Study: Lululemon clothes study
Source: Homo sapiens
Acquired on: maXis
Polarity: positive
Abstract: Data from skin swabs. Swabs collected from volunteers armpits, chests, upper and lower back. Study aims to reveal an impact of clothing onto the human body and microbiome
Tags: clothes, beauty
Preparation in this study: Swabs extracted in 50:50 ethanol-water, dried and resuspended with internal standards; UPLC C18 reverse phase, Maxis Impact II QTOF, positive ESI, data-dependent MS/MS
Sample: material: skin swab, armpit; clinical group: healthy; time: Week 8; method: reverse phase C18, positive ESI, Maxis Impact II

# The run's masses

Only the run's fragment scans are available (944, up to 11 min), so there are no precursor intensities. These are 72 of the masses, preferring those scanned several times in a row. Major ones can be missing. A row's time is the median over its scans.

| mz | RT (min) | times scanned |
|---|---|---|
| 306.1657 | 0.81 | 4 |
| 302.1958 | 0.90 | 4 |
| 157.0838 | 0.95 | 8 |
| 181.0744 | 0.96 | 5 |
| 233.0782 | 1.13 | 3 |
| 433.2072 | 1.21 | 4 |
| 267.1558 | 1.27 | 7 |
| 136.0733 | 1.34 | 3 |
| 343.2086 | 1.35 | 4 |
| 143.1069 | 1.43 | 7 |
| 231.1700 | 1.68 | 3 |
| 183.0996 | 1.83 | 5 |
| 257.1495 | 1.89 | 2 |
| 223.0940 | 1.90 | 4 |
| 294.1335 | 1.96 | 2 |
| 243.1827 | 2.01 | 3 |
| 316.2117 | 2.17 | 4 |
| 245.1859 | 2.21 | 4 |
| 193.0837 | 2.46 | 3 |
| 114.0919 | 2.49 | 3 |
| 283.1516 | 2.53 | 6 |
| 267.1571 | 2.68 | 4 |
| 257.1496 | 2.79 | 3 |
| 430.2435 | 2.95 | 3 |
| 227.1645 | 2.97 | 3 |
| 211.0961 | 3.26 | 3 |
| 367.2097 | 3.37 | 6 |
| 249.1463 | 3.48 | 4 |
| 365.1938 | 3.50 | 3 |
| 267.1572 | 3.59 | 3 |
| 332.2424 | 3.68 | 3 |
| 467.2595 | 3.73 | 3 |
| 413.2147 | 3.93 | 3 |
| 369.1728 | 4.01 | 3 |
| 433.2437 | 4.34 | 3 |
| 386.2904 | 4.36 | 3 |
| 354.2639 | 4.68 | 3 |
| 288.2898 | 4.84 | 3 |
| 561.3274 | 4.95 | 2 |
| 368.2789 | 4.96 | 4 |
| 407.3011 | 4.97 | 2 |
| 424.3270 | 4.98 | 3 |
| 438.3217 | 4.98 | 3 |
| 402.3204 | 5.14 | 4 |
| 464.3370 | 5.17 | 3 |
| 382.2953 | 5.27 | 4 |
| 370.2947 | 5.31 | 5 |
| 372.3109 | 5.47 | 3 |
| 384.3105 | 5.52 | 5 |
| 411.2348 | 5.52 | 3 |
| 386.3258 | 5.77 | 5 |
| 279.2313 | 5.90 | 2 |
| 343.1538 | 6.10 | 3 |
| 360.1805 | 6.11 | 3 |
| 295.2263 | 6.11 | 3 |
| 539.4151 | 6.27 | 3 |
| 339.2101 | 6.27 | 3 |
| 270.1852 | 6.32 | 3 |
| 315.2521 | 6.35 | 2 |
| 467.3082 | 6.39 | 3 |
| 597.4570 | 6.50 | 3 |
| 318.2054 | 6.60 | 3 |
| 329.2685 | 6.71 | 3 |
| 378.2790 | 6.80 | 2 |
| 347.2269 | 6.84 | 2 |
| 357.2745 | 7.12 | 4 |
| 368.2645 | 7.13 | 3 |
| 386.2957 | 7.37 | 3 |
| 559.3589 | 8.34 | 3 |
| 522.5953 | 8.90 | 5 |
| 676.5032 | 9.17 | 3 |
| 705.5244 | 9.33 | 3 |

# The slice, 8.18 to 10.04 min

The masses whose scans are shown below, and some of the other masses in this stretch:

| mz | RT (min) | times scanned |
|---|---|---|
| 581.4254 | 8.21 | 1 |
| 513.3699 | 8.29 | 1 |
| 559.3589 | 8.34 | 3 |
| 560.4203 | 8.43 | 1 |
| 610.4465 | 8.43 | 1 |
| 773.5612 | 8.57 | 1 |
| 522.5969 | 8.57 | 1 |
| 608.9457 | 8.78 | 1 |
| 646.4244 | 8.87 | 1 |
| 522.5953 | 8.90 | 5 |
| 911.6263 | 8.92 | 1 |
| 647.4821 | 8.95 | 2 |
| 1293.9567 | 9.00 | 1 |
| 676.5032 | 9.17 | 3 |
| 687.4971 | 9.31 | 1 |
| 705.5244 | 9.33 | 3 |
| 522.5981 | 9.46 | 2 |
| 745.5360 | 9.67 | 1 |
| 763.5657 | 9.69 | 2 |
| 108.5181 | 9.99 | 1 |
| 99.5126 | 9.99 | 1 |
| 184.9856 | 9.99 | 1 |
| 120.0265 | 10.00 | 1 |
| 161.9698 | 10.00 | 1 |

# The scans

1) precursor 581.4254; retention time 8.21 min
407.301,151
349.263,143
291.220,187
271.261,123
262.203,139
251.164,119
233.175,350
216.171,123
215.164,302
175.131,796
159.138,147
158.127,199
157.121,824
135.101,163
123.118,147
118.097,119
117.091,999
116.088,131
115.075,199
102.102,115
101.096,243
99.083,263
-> C30H61O10+; most likely C30H60O10 as [M+H]+. No structure assigned.
Ranked candidates: PPG (10), CC(O)COC(C)COC(C)COC(C)COC(C)COC(C)COC(C)COC(C)COC(C)COC(C)CO as [M+H-H2O]+ (0.08); 1,5,9,13,17,21,25,29,33,37-decaoxacyclotetracontane, C1COCCCOCCCOCCCOCCCOCCCOCCCOCCCOCCCOCCCOC1 as [M+H]+ (0.03); none of these (0.89)

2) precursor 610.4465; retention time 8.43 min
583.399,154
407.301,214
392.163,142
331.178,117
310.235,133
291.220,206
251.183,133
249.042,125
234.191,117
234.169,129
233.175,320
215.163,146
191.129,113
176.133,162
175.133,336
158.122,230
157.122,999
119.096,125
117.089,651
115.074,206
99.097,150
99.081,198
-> Tentative formulas, best first: C31H65NO8P+, score 0.15.

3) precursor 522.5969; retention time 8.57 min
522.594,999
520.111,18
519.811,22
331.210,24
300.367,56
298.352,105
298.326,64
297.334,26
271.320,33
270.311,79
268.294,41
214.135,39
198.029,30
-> Best ion formula, uncertain: C36H76N+. This scan alone may not settle the call.

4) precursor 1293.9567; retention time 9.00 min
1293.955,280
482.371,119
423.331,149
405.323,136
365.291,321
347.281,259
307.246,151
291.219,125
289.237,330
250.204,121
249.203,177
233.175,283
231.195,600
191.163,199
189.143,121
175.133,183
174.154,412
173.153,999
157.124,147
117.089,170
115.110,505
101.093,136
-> No confident match or formula.

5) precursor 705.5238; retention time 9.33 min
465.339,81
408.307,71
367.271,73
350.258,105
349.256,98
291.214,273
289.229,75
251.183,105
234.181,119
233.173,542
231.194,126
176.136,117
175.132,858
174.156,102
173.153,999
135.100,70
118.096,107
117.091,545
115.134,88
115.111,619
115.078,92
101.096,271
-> Not annotated.

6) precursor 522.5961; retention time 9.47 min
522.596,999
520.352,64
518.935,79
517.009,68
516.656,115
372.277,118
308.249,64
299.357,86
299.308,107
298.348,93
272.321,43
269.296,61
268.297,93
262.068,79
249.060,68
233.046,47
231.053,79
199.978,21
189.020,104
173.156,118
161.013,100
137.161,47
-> Best ion formula, uncertain: C36H76N+. This scan alone may not settle the call.

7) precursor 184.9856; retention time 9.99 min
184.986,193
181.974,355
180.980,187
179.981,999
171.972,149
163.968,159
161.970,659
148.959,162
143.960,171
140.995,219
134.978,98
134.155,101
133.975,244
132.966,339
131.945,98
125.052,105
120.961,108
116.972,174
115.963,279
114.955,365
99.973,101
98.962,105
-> Likely inorganic or metal-containing ion. This scan alone may not settle the call.

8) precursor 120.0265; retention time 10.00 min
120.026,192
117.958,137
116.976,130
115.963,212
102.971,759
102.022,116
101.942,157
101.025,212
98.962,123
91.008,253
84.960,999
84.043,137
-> Likely inorganic or metal-containing ion.

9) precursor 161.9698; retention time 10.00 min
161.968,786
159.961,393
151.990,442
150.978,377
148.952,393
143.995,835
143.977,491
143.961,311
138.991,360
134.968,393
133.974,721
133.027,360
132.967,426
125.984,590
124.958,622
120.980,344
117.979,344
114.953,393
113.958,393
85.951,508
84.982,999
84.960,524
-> Likely inorganic or metal-containing ion. This scan alone may not settle the call.

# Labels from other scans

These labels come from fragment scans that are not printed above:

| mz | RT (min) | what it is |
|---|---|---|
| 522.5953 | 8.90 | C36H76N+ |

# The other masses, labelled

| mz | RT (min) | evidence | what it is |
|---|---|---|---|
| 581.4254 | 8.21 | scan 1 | probably C30H60O10 [M+H]+ |
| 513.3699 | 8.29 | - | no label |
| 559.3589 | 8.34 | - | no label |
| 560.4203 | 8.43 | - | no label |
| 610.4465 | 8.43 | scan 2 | no label |
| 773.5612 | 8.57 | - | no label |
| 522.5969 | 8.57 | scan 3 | tentatively C36H76N+ |
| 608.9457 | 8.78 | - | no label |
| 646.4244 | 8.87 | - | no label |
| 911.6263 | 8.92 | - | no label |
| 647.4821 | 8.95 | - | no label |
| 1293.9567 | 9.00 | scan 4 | no label |
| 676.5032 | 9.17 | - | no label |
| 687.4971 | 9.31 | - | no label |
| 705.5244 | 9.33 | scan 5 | no label |
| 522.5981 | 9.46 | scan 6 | tentatively C36H76N+ |
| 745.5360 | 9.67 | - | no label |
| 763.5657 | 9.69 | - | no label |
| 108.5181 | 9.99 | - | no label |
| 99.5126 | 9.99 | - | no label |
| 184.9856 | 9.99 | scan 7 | probably an inorganic or metal-containing ion |
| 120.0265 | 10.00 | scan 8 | probably an inorganic or metal-containing ion |
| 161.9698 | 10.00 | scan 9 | probably an inorganic or metal-containing ion |